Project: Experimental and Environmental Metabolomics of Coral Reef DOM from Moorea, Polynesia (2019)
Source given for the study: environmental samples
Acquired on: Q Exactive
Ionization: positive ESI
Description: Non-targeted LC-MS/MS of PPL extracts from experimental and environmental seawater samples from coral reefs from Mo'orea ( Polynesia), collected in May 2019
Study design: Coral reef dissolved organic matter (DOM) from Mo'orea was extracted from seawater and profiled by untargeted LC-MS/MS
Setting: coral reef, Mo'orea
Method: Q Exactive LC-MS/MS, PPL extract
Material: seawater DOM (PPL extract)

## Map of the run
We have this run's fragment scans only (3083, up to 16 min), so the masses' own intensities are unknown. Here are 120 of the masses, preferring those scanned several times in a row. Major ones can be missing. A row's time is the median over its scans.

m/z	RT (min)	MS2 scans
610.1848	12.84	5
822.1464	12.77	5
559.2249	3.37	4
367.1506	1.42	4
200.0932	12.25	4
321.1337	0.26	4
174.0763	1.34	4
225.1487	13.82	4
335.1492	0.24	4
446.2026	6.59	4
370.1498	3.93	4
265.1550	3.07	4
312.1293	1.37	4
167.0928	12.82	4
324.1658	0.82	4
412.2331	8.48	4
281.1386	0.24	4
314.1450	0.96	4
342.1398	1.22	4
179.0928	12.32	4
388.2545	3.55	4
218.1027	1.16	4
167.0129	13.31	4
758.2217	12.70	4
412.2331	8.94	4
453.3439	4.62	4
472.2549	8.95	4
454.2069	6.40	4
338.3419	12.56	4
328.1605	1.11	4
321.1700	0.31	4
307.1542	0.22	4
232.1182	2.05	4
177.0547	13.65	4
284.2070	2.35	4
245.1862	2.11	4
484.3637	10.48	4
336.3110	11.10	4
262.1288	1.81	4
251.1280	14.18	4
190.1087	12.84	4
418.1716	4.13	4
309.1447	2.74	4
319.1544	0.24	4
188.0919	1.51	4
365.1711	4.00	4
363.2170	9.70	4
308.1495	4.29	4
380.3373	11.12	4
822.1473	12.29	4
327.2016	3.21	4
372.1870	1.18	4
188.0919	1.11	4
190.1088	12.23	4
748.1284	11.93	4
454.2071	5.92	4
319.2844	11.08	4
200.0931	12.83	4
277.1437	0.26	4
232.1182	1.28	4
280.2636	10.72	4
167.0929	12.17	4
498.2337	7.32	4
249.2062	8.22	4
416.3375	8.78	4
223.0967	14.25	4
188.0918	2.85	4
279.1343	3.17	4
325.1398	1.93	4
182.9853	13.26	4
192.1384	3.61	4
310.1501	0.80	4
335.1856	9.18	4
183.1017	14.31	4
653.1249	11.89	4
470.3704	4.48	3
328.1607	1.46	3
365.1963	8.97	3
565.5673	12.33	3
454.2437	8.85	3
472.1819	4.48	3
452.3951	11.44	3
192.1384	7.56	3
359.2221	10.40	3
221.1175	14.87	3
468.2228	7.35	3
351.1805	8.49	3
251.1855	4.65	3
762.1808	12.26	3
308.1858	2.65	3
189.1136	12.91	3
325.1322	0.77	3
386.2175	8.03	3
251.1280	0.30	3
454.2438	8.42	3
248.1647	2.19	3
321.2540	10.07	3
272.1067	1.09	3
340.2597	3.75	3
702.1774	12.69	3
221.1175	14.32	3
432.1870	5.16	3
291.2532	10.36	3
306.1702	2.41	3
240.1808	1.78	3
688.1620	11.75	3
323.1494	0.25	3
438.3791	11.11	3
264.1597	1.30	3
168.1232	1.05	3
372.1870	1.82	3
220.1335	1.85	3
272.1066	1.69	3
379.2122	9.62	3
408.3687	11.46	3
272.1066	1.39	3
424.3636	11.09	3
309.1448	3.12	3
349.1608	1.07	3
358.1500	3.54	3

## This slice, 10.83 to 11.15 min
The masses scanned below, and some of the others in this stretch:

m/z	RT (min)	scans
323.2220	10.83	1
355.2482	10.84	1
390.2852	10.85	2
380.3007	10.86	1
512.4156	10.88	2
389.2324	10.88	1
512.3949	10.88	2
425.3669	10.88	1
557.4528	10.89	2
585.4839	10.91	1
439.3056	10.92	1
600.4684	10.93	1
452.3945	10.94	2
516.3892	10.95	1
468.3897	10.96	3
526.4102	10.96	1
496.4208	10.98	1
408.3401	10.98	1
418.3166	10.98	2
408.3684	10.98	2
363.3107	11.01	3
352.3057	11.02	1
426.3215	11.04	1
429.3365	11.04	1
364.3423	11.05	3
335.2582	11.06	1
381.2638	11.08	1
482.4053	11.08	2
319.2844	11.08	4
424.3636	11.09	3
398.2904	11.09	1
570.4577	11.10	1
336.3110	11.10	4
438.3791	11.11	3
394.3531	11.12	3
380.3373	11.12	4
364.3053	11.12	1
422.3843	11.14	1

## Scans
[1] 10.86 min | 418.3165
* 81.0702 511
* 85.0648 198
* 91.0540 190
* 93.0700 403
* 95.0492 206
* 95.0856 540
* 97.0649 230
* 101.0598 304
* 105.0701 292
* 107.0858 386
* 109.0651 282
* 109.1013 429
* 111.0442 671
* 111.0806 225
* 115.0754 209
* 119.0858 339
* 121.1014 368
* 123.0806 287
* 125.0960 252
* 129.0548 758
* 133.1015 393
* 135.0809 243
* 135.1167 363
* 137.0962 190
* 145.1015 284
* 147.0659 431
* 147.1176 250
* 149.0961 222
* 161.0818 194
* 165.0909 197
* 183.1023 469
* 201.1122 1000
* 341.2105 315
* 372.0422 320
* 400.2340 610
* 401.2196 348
Likely formula C22H40O6 ([M+NH4]+, ion C22H44NO6+).
Peaks:
- 81.0702 = C6H9+
- 85.0648 = C5H9O+
- 91.0540 = C7H7+
- 93.0700 = C7H9+
- 95.0492 = C6H7O+
- 95.0856 = C7H11+
- 97.0649 = C6H9O+
- 101.0598 = C5H9O2+
- 105.0701 = C8H9+
- 107.0858 = C8H11+
- 109.0651 = C7H9O+
- 109.1013 = C8H13+
- 111.0442 = C6H7O2+
- 111.0806 = C7H11O+
- 115.0754 = C6H11O2+
- 119.0858 = C9H11+
- 121.1014 = C9H13+
- 123.0806 = C8H11O+
- 125.0960 = C8H13O+
- 129.0548 = C6H9O3+
- 133.1015 = C10H13+
- 135.0809 = C9H11O+
- 135.1167 = C10H15+
- 137.0962 = C9H13O+
- 145.1015 = C11H13+
- 147.0659 = C6H11O4+
- 147.1176 = C11H15+
- 149.0961 = C10H13O+
- 161.0818 = C7H13O4+
- 165.0909 = C10H13O2+
- 183.1023 = C10H15O3+
- 201.1122 = C10H17O4+

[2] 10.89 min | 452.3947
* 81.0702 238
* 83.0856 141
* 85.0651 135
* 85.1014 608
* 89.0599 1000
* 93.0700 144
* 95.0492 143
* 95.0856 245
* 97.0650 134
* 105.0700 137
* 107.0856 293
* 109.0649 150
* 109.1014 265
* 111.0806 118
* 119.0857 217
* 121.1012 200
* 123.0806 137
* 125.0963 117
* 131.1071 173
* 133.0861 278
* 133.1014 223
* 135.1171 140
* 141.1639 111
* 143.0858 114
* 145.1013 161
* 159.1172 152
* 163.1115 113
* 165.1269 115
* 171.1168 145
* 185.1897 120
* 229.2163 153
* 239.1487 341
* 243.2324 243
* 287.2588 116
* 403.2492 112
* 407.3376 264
Best ion formula, uncertain: C24H54NO6+.
Peaks:
- 81.0702 = C6H9+
- 83.0856 = C6H11+
- 85.0651 = C5H9O+
- 85.1014 = C6H13+
- 93.0700 = C7H9+
- 95.0492 = C6H7O+
- 95.0856 = C7H11+
- 97.0650 = C6H9O+
- 105.0700 = C8H9+
- 107.0856 = C8H11+
- 109.0649 = C7H9O+
- 109.1014 = C8H13+
- 111.0806 = C7H11O+
- 119.0857 = C9H11+
- 121.1012 = C9H13+
- 123.0806 = C8H11O+
- 125.0963 = C8H13O+
- 131.1071 = C7H15O2+
- 133.1014 = C10H13+
- 135.1171 = C10H15+
- 141.1639 = C10H21+
- 143.0858 = C11H11+
- 145.1013 = C11H13+
- 159.1172 = C12H15+
- 163.1115 = C11H15O+
- 165.1269 = C11H17O+
- 171.1168 = C13H15+
- 185.1897 = C12H25O+
- 229.2163 = C14H29O2+
- 239.1487 = C10H23O6+
- 243.2324 = C15H31O2+
- 407.3376 = C22H47O6+ (loss of C2H7N)
Chance of each structure for C24H50O6 [M+NH4]+:
- CCCCCCCCCCCCCCOCCOCCOCCOCCOCCO 0.16
- something else 0.84

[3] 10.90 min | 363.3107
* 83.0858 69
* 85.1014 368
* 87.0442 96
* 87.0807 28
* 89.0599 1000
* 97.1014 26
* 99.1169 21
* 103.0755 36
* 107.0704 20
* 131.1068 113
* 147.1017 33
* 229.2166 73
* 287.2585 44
Likely formula C20H42O5 ([M+H]+, ion C20H43O5+). Likely class: Organooxygen compounds.
Peaks:
- 83.0858 = C6H11+
- 85.1014 = C6H13+
- 87.0442 = C4H7O2+
- 131.1068 = C7H15O2+
- 229.2166 = C14H29O2+
- 287.2585 = C17H35O3+ (loss of C3H8O2)

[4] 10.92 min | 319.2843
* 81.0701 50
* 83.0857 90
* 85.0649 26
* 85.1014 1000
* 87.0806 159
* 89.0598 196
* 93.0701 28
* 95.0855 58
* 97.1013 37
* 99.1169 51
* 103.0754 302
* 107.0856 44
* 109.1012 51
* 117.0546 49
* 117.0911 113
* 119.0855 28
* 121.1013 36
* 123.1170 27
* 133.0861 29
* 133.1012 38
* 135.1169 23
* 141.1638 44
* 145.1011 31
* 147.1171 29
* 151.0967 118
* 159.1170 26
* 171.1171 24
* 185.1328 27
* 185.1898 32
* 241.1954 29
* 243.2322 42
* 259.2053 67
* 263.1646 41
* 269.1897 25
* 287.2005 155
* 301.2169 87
[M+H]+ of C18H38O4; probably Triethylene Glycol Monododecyl Ether, CCCCCCCCCCCCOCCOCCOCCO or a near isomer. Likely class: Organooxygen compounds. A better scan would help confirm this.
Peaks:
- 81.0701 = C6H9+
- 83.0857 = C6H11+
- 85.1014 = C6H13+
- 87.0806 = C5H11O+
- 95.0855 = C7H11+
- 99.1169 = C7H15+
- 103.0754 = C5H11O2+
- 107.0856 = C8H11+
- 109.1012 = C8H13+
- 117.0546 = C5H9O3+
- 117.0911 = C6H13O2+
- 141.1638 = C10H21+
- 151.0967 = C6H15O4+
- 243.2322 = C15H31O2+ (loss of C3H8O2)

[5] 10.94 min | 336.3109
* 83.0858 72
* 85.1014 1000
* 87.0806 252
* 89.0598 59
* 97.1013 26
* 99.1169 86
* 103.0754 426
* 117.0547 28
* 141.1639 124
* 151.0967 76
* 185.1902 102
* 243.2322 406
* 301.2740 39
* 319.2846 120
Elutes with scan 4, and together they fit one molecule, C18H38O4, as [M+H]+ there and [M+NH4]+ here. [M+NH4]+ of C18H38O4; a weak lead is Triethylene Glycol Monododecyl Ether, CCCCCCCCCCCCOCCOCCOCCO or something close to it. Likely class: Organooxygen compounds.
Peaks:
- 83.0858 = C6H11+
- 85.1014 = C6H13+
- 87.0806 = C5H11O+
- 99.1169 = C7H15+
- 103.0754 = C5H11O2+
- 141.1639 = C10H21+
- 151.0967 = C6H15O4+
- 243.2322 = C15H31O2+
- 319.2846 = C18H39O4+ (loss of NH3)

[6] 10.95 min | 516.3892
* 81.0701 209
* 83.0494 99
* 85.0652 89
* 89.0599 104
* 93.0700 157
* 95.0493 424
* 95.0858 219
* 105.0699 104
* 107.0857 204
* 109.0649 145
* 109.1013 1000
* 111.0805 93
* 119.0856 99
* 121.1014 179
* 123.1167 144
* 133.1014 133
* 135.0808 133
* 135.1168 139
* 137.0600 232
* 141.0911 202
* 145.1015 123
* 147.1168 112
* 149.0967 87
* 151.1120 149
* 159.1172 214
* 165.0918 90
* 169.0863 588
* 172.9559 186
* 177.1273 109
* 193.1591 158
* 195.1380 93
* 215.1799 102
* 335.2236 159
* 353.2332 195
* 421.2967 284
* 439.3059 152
Likely formula C28H50O7 ([M+NH4]+, ion C28H54NO7+). A better scan would help confirm this.
Peaks:
- 81.0701 = C6H9+
- 83.0494 = C5H7O+
- 85.0652 = C5H9O+
- 93.0700 = C7H9+
- 95.0493 = C6H7O+
- 95.0858 = C7H11+
- 105.0699 = C8H9+
- 107.0857 = C8H11+
- 109.0649 = C7H9O+
- 109.1013 = C8H13+
- 111.0805 = C7H11O+
- 119.0856 = C9H11+
- 121.1014 = C9H13+
- 123.1167 = C9H15+
- 133.1014 = C10H13+
- 135.0808 = C9H11O+
- 135.1168 = C10H15+
- 137.0600 = C8H9O2+
- 141.0911 = C8H13O2+
- 145.1015 = C11H13+
- 147.1168 = C11H15+
- 149.0967 = C10H13O+
- 151.1120 = C10H15O+
- 159.1172 = C12H15+
- 165.0918 = C10H13O2+
- 169.0863 = C9H13O3+
- 177.1273 = C12H17O+
- 193.1591 = C13H21O+
- 195.1380 = C12H19O2+
- 215.1799 = C16H23+
- 439.3059 = C25H43O6+

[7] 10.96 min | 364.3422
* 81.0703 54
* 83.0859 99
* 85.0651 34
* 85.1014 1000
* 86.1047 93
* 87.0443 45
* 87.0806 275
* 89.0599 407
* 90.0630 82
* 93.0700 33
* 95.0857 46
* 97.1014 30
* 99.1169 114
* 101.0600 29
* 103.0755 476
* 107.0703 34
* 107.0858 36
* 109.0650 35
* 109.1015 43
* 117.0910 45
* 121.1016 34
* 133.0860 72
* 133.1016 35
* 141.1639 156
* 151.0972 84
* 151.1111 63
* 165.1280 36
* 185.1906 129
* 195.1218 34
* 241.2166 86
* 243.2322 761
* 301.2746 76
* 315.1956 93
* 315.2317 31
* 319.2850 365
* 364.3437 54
Best ion formula, uncertain: C20H46NO4+.
Peaks:
- 81.0703 = C6H9+
- 83.0859 = C6H11+
- 85.1014 = C6H13+
- 87.0443 = C4H7O2+
- 87.0806 = C5H11O+
- 95.0857 = C7H11+
- 99.1169 = C7H15+
- 103.0755 = C5H11O2+
- 109.1015 = C8H13+
- 117.0910 = C6H13O2+
- 141.1639 = C10H21+
- 151.0972 = C6H15O4+
- 151.1111 = C10H15O+
- 185.1906 = C12H25O+
- 301.2746 = C18H37O3+
- 319.2850 = C18H39O4+ (loss of C2H7N)
- 364.3437 = C20H46NO4+ precursor

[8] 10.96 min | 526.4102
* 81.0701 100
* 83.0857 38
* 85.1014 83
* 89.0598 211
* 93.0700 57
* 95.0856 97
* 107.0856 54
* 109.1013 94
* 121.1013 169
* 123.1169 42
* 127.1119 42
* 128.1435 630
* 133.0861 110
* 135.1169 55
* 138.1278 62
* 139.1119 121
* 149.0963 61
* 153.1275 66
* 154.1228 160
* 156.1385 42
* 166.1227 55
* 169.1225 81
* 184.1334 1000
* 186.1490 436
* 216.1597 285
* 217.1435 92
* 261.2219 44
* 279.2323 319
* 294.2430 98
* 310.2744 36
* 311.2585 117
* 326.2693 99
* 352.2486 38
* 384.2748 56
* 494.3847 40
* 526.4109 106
Best ion formula, uncertain: C30H56NO6+. This ion alone may not settle the call.
Peaks:
- 81.0701 = C6H9+
- 85.1014 = C6H13+
- 93.0700 = C7H9+
- 95.0856 = C7H11+
- 107.0856 = C8H11+
- 109.1013 = C8H13+
- 121.1013 = C9H13+
- 123.1169 = C9H15+
- 127.1119 = C8H15O+
- 128.1435 = C8H18N+
- 135.1169 = C10H15+
- 138.1278 = C9H16N+
- 139.1119 = C9H15O+
- 149.0963 = C10H13O+
- 153.1275 = C10H17O+
- 154.1228 = C9H16NO+
- 156.1385 = C9H18NO+
- 166.1227 = C10H16NO+
- 169.1225 = C10H17O2+
- 184.1334 = C10H18NO2+
- 186.1490 = C10H20NO2+
- 216.1597 = C11H22NO3+
- 217.1435 = C11H21O4+
- 261.2219 = C18H29O+
- 279.2323 = C18H31O2+
- 294.2430 = C18H32NO2+
- 311.2585 = C19H35O3+
- 326.2693 = C19H36NO3+
- 384.2748 = C21H38NO5+
- 526.4109 = C30H56NO6+ precursor

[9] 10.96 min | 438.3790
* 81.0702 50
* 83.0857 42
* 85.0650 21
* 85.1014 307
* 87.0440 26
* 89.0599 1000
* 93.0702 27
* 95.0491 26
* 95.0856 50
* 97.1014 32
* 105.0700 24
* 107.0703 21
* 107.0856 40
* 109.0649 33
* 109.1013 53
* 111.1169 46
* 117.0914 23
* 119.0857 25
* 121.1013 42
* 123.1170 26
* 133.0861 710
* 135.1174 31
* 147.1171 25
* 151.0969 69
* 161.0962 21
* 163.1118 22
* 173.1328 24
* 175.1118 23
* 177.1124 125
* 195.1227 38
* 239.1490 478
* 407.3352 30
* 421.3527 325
Likely formula C23H48O6 ([M+NH4]+, ion C23H52NO6+). Likely class: Organooxygen compounds.
Peaks:
- 81.0702 = C6H9+
- 83.0857 = C6H11+
- 85.1014 = C6H13+
- 95.0856 = C7H11+
- 107.0856 = C8H11+
- 109.1013 = C8H13+
- 111.1169 = C8H15+
- 121.1013 = C9H13+
- 151.0969 = C6H15O4+
- 239.1490 = C10H23O6+
- 421.3527 = C23H49O6+ (loss of NH3)

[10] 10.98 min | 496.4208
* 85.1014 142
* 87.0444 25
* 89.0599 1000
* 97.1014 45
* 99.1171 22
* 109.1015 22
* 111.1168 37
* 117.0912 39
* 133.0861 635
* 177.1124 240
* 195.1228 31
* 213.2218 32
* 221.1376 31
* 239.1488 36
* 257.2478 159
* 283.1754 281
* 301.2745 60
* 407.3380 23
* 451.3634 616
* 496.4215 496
[M+NH4]+ of C26H54O7; a weak lead is 3,6,9,12,15,18-Hexaoxadotriacontan-1-ol, CCCCCCCCCCCCCCOCCOCCOCCOCCOCCOCCO or something close to it. Likely class: Organooxygen compounds.
Peaks:
- 85.1014 = C6H13+
- 97.1014 = C7H13+
- 257.2478 = C16H33O2+
- 283.1754 = C12H27O7+
- 451.3634 = C24H51O7+ (loss of C2H7N)
- 496.4215 = C26H58NO7+ precursor

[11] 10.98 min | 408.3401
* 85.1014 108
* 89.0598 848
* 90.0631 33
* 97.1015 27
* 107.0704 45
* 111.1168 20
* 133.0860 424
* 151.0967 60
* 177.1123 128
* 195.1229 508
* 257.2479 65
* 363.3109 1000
[M+H]+ of C22H46O6; a weak lead is Laureth-5, CCCCCCCCCCCCOCCOCCOCCOCCOCCO or something close to it. What was isolated is the M+1 isotope of that ion.

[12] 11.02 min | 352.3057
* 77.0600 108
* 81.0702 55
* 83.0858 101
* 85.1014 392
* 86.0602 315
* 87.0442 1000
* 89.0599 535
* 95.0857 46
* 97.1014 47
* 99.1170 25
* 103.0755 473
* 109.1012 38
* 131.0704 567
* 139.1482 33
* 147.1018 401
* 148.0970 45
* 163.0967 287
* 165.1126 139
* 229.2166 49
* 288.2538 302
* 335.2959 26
Best ion formula, uncertain: C18H42NO5+. This ion alone may not settle the call.
Peaks:
- 77.0600 = C3H9O2+
- 81.0702 = C6H9+
- 83.0858 = C6H11+
- 85.1014 = C6H13+
- 86.0602 = C4H8NO+
- 87.0442 = C4H7O2+
- 95.0857 = C7H11+
- 97.1014 = C7H13+
- 103.0755 = C5H11O2+
- 131.0704 = C6H11O3+
- 147.1018 = C7H15O3+
- 148.0970 = C6H14NO3+
- 163.0967 = C7H15O4+
- 165.1126 = C7H17O4+
- 288.2538 = C16H34NO3+

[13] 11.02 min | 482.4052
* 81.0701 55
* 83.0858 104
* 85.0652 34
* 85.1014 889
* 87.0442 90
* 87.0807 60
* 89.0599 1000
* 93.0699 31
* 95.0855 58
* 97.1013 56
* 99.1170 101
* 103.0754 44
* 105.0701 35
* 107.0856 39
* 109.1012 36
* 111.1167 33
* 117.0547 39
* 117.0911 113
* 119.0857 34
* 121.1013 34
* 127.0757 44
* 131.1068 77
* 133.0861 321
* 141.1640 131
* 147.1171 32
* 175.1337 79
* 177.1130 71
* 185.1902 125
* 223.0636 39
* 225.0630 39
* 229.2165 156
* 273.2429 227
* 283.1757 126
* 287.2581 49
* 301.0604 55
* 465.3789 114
[M+NH4]+ of C25H52O7; a weak lead is CCCCCCCCCCCCCOCCOCCOCCOCCOCCOCCO or something close to it. Likely class: Organooxygen compounds.
Peaks:
- 81.0701 = C6H9+
- 83.0858 = C6H11+
- 85.1014 = C6H13+
- 87.0442 = C4H7O2+
- 87.0807 = C5H11O+
- 95.0855 = C7H11+
- 97.1013 = C7H13+
- 99.1170 = C7H15+
- 103.0754 = C5H11O2+
- 117.0911 = C6H13O2+
- 127.0757 = C7H11O2+
- 131.1068 = C7H15O2+
- 141.1640 = C10H21+
- 175.1337 = C9H19O3+
- 185.1902 = C12H25O+
- 229.2165 = C14H29O2+
- 283.1757 = C12H27O7+
- 465.3789 = C25H53O7+ (loss of NH3)

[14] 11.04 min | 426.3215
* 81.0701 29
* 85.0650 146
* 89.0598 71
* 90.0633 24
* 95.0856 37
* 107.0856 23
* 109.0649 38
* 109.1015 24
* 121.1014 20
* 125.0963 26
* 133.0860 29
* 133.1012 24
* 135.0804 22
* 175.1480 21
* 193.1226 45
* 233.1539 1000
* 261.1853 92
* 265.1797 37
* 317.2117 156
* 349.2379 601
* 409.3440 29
Likely formula C24H40O5 ([M+NH4]+, ion C24H44NO5+).
Peaks:
- 85.0650 = C5H9O+
- 193.1226 = C12H17O2+
- 233.1539 = C15H21O2+
- 349.2379 = C21H33O4+

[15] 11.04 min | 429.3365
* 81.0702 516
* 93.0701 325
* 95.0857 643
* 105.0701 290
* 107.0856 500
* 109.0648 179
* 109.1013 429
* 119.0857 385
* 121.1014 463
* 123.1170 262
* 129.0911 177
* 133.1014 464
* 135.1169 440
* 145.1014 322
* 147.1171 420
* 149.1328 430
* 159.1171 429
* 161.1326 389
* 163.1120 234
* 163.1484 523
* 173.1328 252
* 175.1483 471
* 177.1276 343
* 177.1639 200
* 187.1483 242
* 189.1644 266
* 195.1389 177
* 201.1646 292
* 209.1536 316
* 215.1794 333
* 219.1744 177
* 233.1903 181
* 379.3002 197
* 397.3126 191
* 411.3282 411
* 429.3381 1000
Composition C28H45O3+; not identified further. A better scan would help confirm this.
Peaks:
- 81.0702 = C6H9+
- 93.0701 = C7H9+
- 95.0857 = C7H11+
- 105.0701 = C8H9+
- 107.0856 = C8H11+
- 109.0648 = C7H9O+
- 109.1013 = C8H13+
- 119.0857 = C9H11+
- 121.1014 = C9H13+
- 123.1170 = C9H15+
- 129.0911 = C7H13O2+
- 133.1014 = C10H13+
- 135.1169 = C10H15+
- 145.1014 = C11H13+
- 147.1171 = C11H15+
- 149.1328 = C11H17+
- 159.1171 = C12H15+
- 161.1326 = C12H17+
- 163.1120 = C11H15O+
- 163.1484 = C12H19+
- 173.1328 = C13H17+
- 175.1483 = C13H19+
- 177.1276 = C12H17O+
- 177.1639 = C13H21+
- 187.1483 = C14H19+
- 189.1644 = C14H21+
- 195.1389 = C12H19O2+
- 201.1646 = C15H21+
- 209.1536 = C13H21O2+
- 215.1794 = C16H23+
- 219.1744 = C15H23O+
- 233.1903 = C16H25O+
- 379.3002 = C27H39O+
- 429.3381 = C28H45O3+ precursor

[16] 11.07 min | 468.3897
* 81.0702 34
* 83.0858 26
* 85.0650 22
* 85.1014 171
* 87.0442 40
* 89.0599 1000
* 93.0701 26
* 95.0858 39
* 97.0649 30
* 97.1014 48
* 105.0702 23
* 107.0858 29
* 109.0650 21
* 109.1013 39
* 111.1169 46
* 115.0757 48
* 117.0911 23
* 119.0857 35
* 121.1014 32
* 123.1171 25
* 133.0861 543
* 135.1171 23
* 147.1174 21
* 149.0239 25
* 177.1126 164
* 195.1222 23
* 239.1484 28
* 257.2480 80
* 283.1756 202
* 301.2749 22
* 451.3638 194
Likely formula C24H50O7 ([M+NH4]+, ion C24H54NO7+). Likely class: Organooxygen compounds.
Peaks:
- 85.1014 = C6H13+
- 97.1014 = C7H13+
- 111.1169 = C8H15+
- 115.0757 = C6H11O2+
- 257.2480 = C16H33O2+
- 283.1756 = C12H27O7+
- 451.3638 = C24H51O7+ (loss of NH3)
Chance of each structure for C24H50O7 [M+NH4]+:
- Hexaethylene glycol monododecyl ether, CCCCCCCCCCCCOCCOCCOCCOCCOCCOCCO 0.38
- CCCCCCCCCCC(C)OCCOCCOCCOCCOCCOCCO (in silico) 0.05
- something else 0.57

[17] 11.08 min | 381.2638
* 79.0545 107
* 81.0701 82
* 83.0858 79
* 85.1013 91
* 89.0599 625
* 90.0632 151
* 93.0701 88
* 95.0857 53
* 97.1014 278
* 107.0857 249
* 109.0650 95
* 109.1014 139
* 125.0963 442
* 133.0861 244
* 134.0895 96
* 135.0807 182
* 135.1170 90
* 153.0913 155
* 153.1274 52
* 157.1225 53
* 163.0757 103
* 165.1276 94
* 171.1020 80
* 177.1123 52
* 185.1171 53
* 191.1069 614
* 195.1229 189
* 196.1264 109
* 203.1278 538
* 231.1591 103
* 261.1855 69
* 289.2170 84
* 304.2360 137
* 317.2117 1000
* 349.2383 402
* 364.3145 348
Likely formula C22H36O5 ([M+H]+, ion C22H37O5+).
Peaks:
- 79.0545 = C6H7+
- 81.0701 = C6H9+
- 83.0858 = C6H11+
- 85.1013 = C6H13+
- 93.0701 = C7H9+
- 95.0857 = C7H11+
- 97.1014 = C7H13+
- 107.0857 = C8H11+
- 109.0650 = C7H9O+
- 109.1014 = C8H13+
- 125.0963 = C8H13O+
- 135.0807 = C9H11O+
- 135.1170 = C10H15+
- 153.0913 = C9H13O2+
- 153.1274 = C10H17O+
- 157.1225 = C9H17O2+
- 163.0757 = C10H11O2+
- 165.1276 = C11H17O+
- 171.1020 = C9H15O3+
- 185.1171 = C10H17O3+
- 191.1069 = C12H15O2+
- 195.1229 = C8H19O5+
- 203.1278 = C10H19O4+
- 231.1591 = C12H23O4+
- 261.1855 = C17H25O2+
- 289.2170 = C19H29O2+ (loss of C3H8O3)
- 317.2117 = C20H29O3+
- 349.2383 = C21H33O4+ (loss of CH4O)

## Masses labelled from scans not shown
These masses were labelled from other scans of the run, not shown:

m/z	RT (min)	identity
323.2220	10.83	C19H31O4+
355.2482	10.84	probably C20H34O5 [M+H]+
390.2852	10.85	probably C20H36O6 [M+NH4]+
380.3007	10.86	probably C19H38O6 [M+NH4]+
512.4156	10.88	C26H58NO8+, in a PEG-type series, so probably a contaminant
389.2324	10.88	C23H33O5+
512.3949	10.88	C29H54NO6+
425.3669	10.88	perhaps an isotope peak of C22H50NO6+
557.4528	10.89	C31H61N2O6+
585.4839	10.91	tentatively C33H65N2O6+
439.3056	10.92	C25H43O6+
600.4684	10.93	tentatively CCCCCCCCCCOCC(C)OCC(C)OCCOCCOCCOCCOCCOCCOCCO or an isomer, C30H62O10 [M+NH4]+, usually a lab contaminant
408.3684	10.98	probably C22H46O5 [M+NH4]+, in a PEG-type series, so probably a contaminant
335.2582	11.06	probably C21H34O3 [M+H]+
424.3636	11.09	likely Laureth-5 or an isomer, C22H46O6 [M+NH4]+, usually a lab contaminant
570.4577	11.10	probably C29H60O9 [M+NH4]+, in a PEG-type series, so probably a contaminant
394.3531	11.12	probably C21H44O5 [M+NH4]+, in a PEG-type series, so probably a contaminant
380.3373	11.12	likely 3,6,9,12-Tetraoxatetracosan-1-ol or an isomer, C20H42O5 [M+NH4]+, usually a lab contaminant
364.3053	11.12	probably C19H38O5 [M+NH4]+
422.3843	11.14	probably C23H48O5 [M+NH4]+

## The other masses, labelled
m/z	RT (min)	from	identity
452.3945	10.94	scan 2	tentatively C24H54NO6+, in a PEG-type series, so probably a contaminant
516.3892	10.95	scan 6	probably C28H50O7 [M+NH4]+
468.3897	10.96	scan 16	probably C24H50O7 [M+NH4]+, in a PEG-type series, so probably a contaminant
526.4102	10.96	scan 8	tentatively C30H56NO6+
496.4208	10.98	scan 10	tentatively 3,6,9,12,15,18-Hexaoxadotriacontan-1-ol or an isomer, C26H54O7 [M+NH4]+, usually a lab contaminant
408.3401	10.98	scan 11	perhaps an isotope peak of C22H47O6+
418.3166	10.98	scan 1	probably C22H40O6 [M+NH4]+
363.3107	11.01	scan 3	probably C20H42O5 [M+H]+
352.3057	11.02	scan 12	tentatively C18H42NO5+
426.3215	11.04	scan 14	probably C24H40O5 [M+NH4]+
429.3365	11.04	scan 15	probably C28H45O3+
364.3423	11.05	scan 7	tentatively C20H46NO4+, in a PEG-type series, so probably a contaminant
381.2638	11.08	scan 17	probably C22H36O5 [M+H]+
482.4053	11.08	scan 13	tentatively CCCCCCCCCCCCCOCCOCCOCCOCCOCCOCCO or an isomer, C25H52O7 [M+NH4]+, usually a lab contaminant
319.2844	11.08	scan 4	likely Triethylene Glycol Monododecyl Ether or an isomer, C18H38O4 [M+H]+, usually a lab contaminant
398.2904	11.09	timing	probably [M+NH4]+ of the molecule that gives 381.2638 (C22H36O5)
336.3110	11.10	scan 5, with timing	probably [M+NH4]+ of the molecule that gives 319.2844 (likely Triethylene Glycol Monododecyl Ether or an isomer), usually a lab contaminant
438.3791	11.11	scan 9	probably C23H48O6 [M+NH4]+, in a PEG-type series, so probably a contaminant

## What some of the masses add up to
- At 11.08 min, 2 masses probably come from one molecule, C22H36O5: 381.2638 [M+H]+ and 398.2904 [M+NH4]+.
- At 11.08 min, 2 masses probably come from one molecule, likely Triethylene Glycol Monododecyl Ether or an isomer (C18H38O4), usually a lab contaminant: 319.2844 [M+H]+ and 336.3110 [M+NH4]+.